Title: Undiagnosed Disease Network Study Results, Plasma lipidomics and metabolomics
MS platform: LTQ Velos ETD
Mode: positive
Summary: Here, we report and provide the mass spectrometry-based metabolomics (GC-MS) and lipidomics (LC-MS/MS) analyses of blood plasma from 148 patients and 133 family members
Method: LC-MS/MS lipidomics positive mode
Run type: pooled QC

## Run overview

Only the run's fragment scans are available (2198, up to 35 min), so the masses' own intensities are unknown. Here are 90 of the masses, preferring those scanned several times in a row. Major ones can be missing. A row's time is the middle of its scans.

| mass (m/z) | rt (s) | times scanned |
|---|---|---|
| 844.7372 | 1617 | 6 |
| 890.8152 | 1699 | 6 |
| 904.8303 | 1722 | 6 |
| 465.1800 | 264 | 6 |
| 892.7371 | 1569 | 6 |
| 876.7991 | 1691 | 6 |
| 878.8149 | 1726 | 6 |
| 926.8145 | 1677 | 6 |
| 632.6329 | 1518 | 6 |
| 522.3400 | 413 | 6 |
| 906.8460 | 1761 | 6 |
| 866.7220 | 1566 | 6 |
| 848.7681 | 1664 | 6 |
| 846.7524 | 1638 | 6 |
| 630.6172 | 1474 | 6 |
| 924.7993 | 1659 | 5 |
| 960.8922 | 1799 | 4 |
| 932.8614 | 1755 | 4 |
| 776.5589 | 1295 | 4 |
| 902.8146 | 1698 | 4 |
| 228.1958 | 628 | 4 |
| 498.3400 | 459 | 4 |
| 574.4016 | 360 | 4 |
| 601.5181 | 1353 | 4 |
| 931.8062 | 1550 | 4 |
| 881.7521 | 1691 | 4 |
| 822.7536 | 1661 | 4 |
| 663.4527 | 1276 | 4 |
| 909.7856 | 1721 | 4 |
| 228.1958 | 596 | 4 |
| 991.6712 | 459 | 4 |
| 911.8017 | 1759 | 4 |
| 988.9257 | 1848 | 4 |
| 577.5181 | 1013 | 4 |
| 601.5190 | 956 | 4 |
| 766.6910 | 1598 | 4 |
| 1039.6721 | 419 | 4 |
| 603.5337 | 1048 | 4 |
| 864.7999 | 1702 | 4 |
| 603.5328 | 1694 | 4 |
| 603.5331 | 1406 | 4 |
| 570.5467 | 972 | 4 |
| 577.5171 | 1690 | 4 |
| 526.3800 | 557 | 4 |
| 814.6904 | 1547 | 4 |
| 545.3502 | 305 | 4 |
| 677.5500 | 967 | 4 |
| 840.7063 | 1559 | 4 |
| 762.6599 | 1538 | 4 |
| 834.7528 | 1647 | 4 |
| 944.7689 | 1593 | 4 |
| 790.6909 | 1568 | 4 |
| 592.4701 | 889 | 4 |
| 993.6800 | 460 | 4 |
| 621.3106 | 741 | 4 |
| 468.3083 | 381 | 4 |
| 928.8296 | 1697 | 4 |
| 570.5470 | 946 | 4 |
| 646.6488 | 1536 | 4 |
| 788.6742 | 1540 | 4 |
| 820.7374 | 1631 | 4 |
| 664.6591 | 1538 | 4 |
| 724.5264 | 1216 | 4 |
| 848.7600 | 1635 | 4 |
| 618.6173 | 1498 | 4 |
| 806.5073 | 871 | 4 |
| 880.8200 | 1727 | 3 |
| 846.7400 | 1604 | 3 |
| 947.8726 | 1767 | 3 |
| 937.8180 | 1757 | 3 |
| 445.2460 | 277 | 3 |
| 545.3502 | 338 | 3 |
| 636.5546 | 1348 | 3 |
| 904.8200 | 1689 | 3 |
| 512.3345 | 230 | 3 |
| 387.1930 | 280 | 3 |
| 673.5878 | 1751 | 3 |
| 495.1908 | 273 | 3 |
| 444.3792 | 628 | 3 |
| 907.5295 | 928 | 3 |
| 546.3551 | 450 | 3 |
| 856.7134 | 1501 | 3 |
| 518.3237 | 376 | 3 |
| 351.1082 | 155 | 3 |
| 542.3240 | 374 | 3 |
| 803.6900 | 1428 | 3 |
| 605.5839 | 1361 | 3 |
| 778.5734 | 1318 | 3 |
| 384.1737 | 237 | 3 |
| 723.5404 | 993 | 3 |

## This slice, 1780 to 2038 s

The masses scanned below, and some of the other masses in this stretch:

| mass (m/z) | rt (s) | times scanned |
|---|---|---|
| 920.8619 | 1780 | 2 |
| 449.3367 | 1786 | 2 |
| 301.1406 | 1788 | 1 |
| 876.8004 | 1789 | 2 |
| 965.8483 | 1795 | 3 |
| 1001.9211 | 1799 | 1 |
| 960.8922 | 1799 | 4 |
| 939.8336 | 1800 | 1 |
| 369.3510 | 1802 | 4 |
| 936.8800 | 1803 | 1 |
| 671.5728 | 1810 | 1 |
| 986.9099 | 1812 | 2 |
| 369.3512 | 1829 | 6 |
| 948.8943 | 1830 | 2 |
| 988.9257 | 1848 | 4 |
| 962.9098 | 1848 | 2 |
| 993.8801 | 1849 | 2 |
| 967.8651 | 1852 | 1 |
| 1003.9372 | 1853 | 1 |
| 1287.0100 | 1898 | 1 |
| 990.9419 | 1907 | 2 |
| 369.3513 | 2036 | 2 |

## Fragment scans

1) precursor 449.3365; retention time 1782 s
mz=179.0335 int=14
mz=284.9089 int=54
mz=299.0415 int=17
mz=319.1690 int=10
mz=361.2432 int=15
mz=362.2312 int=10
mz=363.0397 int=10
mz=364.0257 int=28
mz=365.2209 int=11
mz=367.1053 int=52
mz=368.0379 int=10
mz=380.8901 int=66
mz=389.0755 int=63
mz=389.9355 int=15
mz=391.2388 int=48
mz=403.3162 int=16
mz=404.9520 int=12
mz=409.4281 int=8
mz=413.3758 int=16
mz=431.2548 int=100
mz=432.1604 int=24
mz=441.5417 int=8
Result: Tentative composition C26H45N2O4+. This scan alone may not settle the call. Much of the strong signal is not assigned to this ion.

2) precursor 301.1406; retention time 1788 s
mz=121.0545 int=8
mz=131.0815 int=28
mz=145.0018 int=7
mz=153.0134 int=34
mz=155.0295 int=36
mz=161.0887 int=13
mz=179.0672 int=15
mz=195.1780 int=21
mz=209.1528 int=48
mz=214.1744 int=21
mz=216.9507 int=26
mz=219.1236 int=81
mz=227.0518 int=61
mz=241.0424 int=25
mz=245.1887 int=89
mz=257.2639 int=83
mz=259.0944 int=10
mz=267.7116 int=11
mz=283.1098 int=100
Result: Tentative composition C16H22NaO4+. This scan alone may not settle the call.

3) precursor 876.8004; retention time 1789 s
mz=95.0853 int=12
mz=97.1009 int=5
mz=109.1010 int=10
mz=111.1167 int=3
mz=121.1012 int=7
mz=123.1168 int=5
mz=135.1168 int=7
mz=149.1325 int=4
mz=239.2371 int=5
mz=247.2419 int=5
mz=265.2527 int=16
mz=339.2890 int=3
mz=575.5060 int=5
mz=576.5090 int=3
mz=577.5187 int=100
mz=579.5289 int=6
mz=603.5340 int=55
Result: triacylglycerol; TG 52:2; C55H102O6; [M+NH4]+.
Peaks: m/z 603.5340 C39H71O4+; m/z 577.5187 C37H69O4+; m/z 575.5060 C37H67O4+; m/z 265.2527 C18H33O+; m/z 247.2419 C18H31+; m/z 239.2371 C16H31O+; m/z 135.1168 C10H15+; m/z 123.1168 C9H15+; m/z 121.1012 C9H13+; m/z 109.1010 C8H13+; m/z 97.1009 C7H13+; m/z 95.0853 C7H11+

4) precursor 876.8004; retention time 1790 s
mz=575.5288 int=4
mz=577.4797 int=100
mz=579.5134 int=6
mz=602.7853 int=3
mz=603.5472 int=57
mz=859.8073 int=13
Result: C55H106NO6+; most likely C55H102O6 as [M+NH4]+. No structure assigned. This scan alone may not settle the call. Estimated probability 0.92.
Peaks: m/z 577.4797 C36H65O5+

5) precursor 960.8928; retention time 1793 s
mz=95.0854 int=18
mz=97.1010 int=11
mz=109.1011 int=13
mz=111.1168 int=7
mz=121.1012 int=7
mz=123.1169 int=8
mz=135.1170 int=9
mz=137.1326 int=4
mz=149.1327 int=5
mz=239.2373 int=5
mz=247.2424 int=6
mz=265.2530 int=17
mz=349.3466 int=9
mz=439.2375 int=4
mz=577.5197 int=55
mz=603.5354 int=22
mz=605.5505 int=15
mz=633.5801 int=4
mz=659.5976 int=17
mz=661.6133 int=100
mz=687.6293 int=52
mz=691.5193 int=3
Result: Lipid: TG 58:2 (C61H114O6, [M+NH4]+).
Peaks: m/z 687.6293 C45H83O4+; m/z 661.6133 C43H81O4+; m/z 659.5976 C43H79O4+; m/z 605.5505 C39H73O4+; m/z 603.5354 C39H71O4+; m/z 577.5197 C37H69O4+; m/z 349.3466 C24H45O+; m/z 265.2530 C18H33O+; m/z 247.2424 C18H31+; m/z 239.2373 C16H31O+; m/z 149.1327 C11H17+; m/z 137.1326 C10H17+; m/z 135.1170 C10H15+; m/z 123.1169 C9H15+; m/z 121.1012 C9H13+; m/z 111.1168 C8H15+; m/z 109.1011 C8H13+; m/z 97.1010 C7H13+; m/z 95.0854 C7H11+

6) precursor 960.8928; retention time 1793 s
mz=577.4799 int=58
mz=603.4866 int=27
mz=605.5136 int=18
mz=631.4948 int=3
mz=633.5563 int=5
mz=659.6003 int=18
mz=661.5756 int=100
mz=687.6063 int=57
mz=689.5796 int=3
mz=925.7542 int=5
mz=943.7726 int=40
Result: Tentative composition C61H118NO6+.
Peaks: m/z 661.5756 C42H77O5+; m/z 659.6003 C43H79O4+; m/z 605.5136 C38H69O5+; m/z 577.4799 C36H65O5+

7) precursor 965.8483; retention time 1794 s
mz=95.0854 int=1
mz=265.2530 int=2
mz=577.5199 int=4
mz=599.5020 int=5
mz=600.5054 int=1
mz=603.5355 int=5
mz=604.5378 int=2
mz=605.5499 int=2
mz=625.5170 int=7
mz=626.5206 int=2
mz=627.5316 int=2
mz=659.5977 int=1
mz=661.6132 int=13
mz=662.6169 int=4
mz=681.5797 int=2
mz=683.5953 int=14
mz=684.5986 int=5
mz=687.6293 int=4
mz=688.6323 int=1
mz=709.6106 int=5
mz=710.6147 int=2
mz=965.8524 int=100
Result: Appears at about the same time as scan 5, and together they fit one molecule, C61H114O6, as [M+NH4]+ there and [M+Na]+ here. That would make the ion C61H114NaO6+.
Peaks: m/z 965.8524 precursor; m/z 709.6106 C45H82NaO4+; m/z 681.5797 C43H78NaO4+; m/z 625.5170 C39H70NaO4+; m/z 603.5355 C39H71O4+; m/z 577.5199 C37H69O4+; m/z 265.2530 C18H33O+; m/z 95.0854 C7H11+

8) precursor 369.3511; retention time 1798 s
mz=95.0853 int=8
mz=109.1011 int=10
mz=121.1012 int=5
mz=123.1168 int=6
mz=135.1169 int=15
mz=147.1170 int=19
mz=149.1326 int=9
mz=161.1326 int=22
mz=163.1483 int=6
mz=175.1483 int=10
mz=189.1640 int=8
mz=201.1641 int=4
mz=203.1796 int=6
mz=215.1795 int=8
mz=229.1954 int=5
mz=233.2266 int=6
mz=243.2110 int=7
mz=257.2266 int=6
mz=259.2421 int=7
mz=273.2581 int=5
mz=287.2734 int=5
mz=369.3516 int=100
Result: The ion is C27H45+. Estimated probability 1.00.
Peaks: m/z 369.3516 precursor; m/z 287.2734 C21H35+; m/z 273.2581 C20H33+; m/z 259.2421 C19H31+; m/z 257.2266 C19H29+; m/z 243.2110 C18H27+; m/z 233.2266 C17H29+; m/z 229.1954 C17H25+; m/z 215.1795 C16H23+; m/z 203.1796 C15H23+; m/z 201.1641 C15H21+; m/z 189.1640 C14H21+; m/z 175.1483 C13H19+; m/z 163.1483 C12H19+; m/z 161.1326 C12H17+; m/z 149.1326 C11H17+; m/z 147.1170 C11H15+; m/z 135.1169 C10H15+; m/z 123.1168 C9H15+; m/z 121.1012 C9H13+; m/z 109.1011 C8H13+; m/z 95.0853 C7H11+

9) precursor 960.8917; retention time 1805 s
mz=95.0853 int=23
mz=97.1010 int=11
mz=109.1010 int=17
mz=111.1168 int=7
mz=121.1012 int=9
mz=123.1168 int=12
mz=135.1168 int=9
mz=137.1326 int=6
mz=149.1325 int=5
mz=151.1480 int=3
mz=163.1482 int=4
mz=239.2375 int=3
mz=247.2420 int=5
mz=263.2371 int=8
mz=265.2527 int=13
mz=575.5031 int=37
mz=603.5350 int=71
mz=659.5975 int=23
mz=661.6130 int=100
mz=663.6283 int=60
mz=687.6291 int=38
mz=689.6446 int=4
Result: Level 3: TG 58:2 | C61H114O6 | [M+NH4]+. Only the total of carbons and double bonds is known.
Peaks: m/z 689.6446 C45H85O4+; m/z 687.6291 C45H83O4+; m/z 663.6283 C43H83O4+; m/z 661.6130 C43H81O4+; m/z 659.5975 C43H79O4+; m/z 603.5350 C39H71O4+; m/z 575.5031 C37H67O4+; m/z 265.2527 C18H33O+; m/z 263.2371 C18H31O+; m/z 247.2420 C18H31+; m/z 149.1325 C11H17+; m/z 137.1326 C10H17+; m/z 135.1168 C10H15+; m/z 123.1168 C9H15+; m/z 121.1012 C9H13+; m/z 111.1168 C8H15+; m/z 109.1010 C8H13+; m/z 97.1010 C7H13+; m/z 95.0853 C7H11+

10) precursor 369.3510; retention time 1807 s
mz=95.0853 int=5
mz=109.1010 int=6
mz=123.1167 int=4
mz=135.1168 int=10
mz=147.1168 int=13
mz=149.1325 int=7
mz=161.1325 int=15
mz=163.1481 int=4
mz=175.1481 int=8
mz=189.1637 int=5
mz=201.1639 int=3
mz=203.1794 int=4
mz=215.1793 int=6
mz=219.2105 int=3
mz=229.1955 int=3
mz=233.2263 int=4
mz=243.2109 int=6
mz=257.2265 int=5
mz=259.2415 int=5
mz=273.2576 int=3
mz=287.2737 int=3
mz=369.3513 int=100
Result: The ion is C27H45+. Estimated probability 1.00.
Peaks: m/z 369.3513 precursor; m/z 287.2737 C21H35+; m/z 273.2576 C20H33+; m/z 259.2415 C19H31+; m/z 257.2265 C19H29+; m/z 243.2109 C18H27+; m/z 233.2263 C17H29+; m/z 229.1955 C17H25+; m/z 219.2105 C16H27+; m/z 215.1793 C16H23+; m/z 203.1794 C15H23+; m/z 201.1639 C15H21+; m/z 189.1637 C14H21+; m/z 175.1481 C13H19+; m/z 163.1481 C12H19+; m/z 161.1325 C12H17+; m/z 149.1325 C11H17+; m/z 147.1168 C11H15+; m/z 135.1168 C10H15+; m/z 123.1167 C9H15+; m/z 109.1010 C8H13+; m/z 95.0853 C7H11+

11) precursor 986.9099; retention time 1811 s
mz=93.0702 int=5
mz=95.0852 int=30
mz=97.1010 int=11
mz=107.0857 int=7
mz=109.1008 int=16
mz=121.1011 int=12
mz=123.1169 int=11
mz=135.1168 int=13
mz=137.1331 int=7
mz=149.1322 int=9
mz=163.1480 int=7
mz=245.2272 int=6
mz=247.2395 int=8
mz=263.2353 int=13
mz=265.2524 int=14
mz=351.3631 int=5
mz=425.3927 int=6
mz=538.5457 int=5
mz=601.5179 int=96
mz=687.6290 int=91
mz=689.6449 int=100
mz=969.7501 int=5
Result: triacylglycerol; TG 60:3; C63H116O6; [M+NH4]+.
Peaks: m/z 689.6449 C45H85O4+; m/z 687.6290 C45H83O4+; m/z 601.5179 C39H69O4+; m/z 351.3631 C24H47O+; m/z 265.2524 C18H33O+; m/z 245.2272 C18H29+; m/z 163.1480 C12H19+; m/z 149.1322 C11H17+; m/z 137.1331 C10H17+; m/z 135.1168 C10H15+; m/z 123.1169 C9H15+; m/z 121.1011 C9H13+; m/z 109.1008 C8H13+; m/z 107.0857 C8H11+; m/z 97.1010 C7H13+; m/z 95.0852 C7H11+; m/z 93.0702 C7H9+

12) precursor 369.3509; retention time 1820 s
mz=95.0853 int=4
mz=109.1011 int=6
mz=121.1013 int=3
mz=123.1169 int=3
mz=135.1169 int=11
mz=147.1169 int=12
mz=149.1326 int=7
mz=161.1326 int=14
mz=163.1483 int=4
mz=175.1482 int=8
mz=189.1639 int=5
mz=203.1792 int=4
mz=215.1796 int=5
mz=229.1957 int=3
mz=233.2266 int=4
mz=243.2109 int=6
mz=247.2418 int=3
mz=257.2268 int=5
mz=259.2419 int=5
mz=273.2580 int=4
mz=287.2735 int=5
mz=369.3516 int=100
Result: The ion is C27H45+. Estimated probability 1.00.
Peaks: m/z 369.3516 precursor; m/z 287.2735 C21H35+; m/z 273.2580 C20H33+; m/z 259.2419 C19H31+; m/z 257.2268 C19H29+; m/z 247.2418 C18H31+; m/z 243.2109 C18H27+; m/z 233.2266 C17H29+; m/z 229.1957 C17H25+; m/z 215.1796 C16H23+; m/z 203.1792 C15H23+; m/z 189.1639 C14H21+; m/z 175.1482 C13H19+; m/z 163.1483 C12H19+; m/z 161.1326 C12H17+; m/z 149.1326 C11H17+; m/z 147.1169 C11H15+; m/z 135.1169 C10H15+; m/z 123.1169 C9H15+; m/z 121.1013 C9H13+; m/z 109.1011 C8H13+; m/z 95.0853 C7H11+

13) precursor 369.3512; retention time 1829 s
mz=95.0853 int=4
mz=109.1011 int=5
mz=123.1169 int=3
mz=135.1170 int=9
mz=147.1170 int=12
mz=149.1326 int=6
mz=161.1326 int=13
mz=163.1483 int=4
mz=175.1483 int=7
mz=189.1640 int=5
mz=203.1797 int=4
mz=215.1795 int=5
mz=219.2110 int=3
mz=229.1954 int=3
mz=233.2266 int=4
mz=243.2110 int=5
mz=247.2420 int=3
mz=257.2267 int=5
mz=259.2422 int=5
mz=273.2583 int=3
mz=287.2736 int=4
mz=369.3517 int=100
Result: The ion is C27H45+. Estimated probability 1.00.
Peaks: m/z 369.3517 precursor; m/z 287.2736 C21H35+; m/z 273.2583 C20H33+; m/z 259.2422 C19H31+; m/z 257.2267 C19H29+; m/z 247.2420 C18H31+; m/z 243.2110 C18H27+; m/z 233.2266 C17H29+; m/z 229.1954 C17H25+; m/z 219.2110 C16H27+; m/z 215.1795 C16H23+; m/z 203.1797 C15H23+; m/z 189.1640 C14H21+; m/z 175.1483 C13H19+; m/z 163.1483 C12H19+; m/z 161.1326 C12H17+; m/z 149.1326 C11H17+; m/z 147.1170 C11H15+; m/z 135.1170 C10H15+; m/z 123.1169 C9H15+; m/z 109.1011 C8H13+; m/z 95.0853 C7H11+

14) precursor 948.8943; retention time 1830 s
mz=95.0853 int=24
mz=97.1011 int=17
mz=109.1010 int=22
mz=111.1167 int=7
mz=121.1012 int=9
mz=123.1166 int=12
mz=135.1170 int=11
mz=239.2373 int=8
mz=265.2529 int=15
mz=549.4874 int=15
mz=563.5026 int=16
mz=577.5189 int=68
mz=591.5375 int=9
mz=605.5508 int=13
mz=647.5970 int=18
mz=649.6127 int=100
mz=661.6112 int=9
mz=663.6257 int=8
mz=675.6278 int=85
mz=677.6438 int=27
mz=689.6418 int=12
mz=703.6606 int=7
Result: Level 3: TG 57:1 | C60H114O6 | [M+NH4]+.
Peaks: m/z 703.6606 C46H87O4+; m/z 689.6418 C45H85O4+; m/z 677.6438 C44H85O4+; m/z 675.6278 C44H83O4+; m/z 663.6257 C43H83O4+; m/z 661.6112 C43H81O4+; m/z 649.6127 C42H81O4+; m/z 647.5970 C42H79O4+; m/z 605.5508 C39H73O4+; m/z 591.5375 C38H71O4+; m/z 577.5189 C37H69O4+; m/z 563.5026 C36H67O4+; m/z 549.4874 C35H65O4+; m/z 265.2529 C18H33O+; m/z 239.2373 C16H31O+; m/z 135.1170 C10H15+; m/z 123.1166 C9H15+; m/z 121.1012 C9H13+; m/z 111.1167 C8H15+; m/z 109.1010 C8H13+; m/z 97.1011 C7H13+; m/z 95.0853 C7H11+

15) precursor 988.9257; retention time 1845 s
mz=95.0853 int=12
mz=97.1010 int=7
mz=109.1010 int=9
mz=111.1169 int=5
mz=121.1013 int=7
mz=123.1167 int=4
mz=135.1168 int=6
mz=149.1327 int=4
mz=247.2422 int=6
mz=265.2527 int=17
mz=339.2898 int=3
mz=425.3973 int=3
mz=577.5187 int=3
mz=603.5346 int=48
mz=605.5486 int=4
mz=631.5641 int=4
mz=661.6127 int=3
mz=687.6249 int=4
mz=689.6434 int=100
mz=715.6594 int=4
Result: [M+NH4]+ of TG 60:2, C63H118O6 (rule-based lipid annotation).
Peaks: m/z 715.6594 C47H87O4+; m/z 689.6434 C45H85O4+; m/z 603.5346 C39H71O4+; m/z 265.2527 C18H33O+; m/z 247.2422 C18H31+; m/z 149.1327 C11H17+; m/z 135.1168 C10H15+; m/z 121.1013 C9H13+; m/z 111.1169 C8H15+; m/z 109.1010 C8H13+; m/z 97.1010 C7H13+; m/z 95.0853 C7H11+

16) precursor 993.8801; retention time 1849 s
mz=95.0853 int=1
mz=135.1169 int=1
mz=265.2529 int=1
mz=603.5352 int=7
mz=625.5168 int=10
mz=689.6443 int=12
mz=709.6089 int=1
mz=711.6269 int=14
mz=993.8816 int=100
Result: Comes out with scan 15, and together they fit one molecule, C63H118O6, as [M+NH4]+ there and [M+Na]+ here. That would make the ion C63H118NaO6+.
Peaks: m/z 993.8816 precursor; m/z 709.6089 C45H82NaO4+; m/z 625.5168 C39H70NaO4+; m/z 265.2529 C18H33O+; m/z 95.0853 C7H11+

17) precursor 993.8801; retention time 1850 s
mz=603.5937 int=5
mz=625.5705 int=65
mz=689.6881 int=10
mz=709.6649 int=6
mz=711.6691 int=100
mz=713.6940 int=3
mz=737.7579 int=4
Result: Appears at about the same time as scan 15, and together they fit one molecule, C63H118O6, as [M+NH4]+ there and [M+Na]+ here. The ion is then C63H118NaO6+.

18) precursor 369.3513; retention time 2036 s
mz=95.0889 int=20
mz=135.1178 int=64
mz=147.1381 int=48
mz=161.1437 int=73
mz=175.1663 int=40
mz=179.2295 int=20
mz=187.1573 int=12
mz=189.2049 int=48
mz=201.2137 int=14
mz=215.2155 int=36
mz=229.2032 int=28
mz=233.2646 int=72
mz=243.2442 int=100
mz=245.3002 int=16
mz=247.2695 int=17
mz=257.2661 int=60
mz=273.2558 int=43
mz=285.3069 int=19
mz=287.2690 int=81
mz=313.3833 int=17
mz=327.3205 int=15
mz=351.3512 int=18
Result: The ion is C27H45+. This scan alone may not settle the call. Much of the strong signal is not assigned to this ion.

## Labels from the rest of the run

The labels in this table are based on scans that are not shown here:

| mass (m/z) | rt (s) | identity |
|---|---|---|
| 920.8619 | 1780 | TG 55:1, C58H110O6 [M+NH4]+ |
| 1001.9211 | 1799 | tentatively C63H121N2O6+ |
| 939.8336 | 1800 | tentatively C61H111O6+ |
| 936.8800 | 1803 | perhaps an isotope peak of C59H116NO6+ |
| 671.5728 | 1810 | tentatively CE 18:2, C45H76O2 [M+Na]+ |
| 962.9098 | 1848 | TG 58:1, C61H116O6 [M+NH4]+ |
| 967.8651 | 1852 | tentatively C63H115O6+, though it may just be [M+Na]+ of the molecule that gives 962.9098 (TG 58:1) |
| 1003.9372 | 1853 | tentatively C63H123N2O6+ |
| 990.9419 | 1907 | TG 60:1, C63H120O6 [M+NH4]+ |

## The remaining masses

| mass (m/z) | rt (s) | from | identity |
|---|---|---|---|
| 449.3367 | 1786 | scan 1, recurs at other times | tentatively C26H45N2O4+ (the spectrum may be mixed) (perhaps background, or a peak's tail) |
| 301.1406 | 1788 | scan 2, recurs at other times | tentatively C16H22NaO4+ (perhaps background, or a peak's tail) |
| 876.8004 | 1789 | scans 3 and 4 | TG 52:2, C55H102O6 [M+NH4]+ |
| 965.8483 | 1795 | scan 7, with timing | probably [M+Na]+ of the molecule that gives 960.8922 (TG 58:2) |
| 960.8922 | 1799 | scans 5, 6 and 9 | TG 58:2, C61H114O6 [M+NH4]+ |
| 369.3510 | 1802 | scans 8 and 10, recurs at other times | C27H45+ (perhaps background, or a peak's tail) |
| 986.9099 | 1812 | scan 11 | TG 60:3, C63H116O6 [M+NH4]+ |
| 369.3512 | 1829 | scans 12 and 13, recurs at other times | C27H45+ (perhaps background, or a peak's tail) |
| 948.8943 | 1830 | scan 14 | TG 57:1, C60H114O6 [M+NH4]+ |
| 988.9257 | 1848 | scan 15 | TG 60:2, C63H118O6 [M+NH4]+ |
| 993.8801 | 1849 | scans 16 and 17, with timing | probably [M+Na]+ of the molecule that gives 988.9257 (TG 60:2) |
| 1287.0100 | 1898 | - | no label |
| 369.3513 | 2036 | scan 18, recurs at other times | probably C27H45+ (the spectrum may be mixed) (perhaps background, or a peak's tail) |

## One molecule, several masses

- At 1799 s, 2 masses probably come from one molecule, TG 58:2 (C61H114O6): 960.8922 [M+NH4]+ and 965.8483 [M+Na]+.
- At 1848 s, 2 masses probably come from one molecule, TG 60:2 (C63H118O6): 988.9257 [M+NH4]+ and 993.8801 [M+Na]+.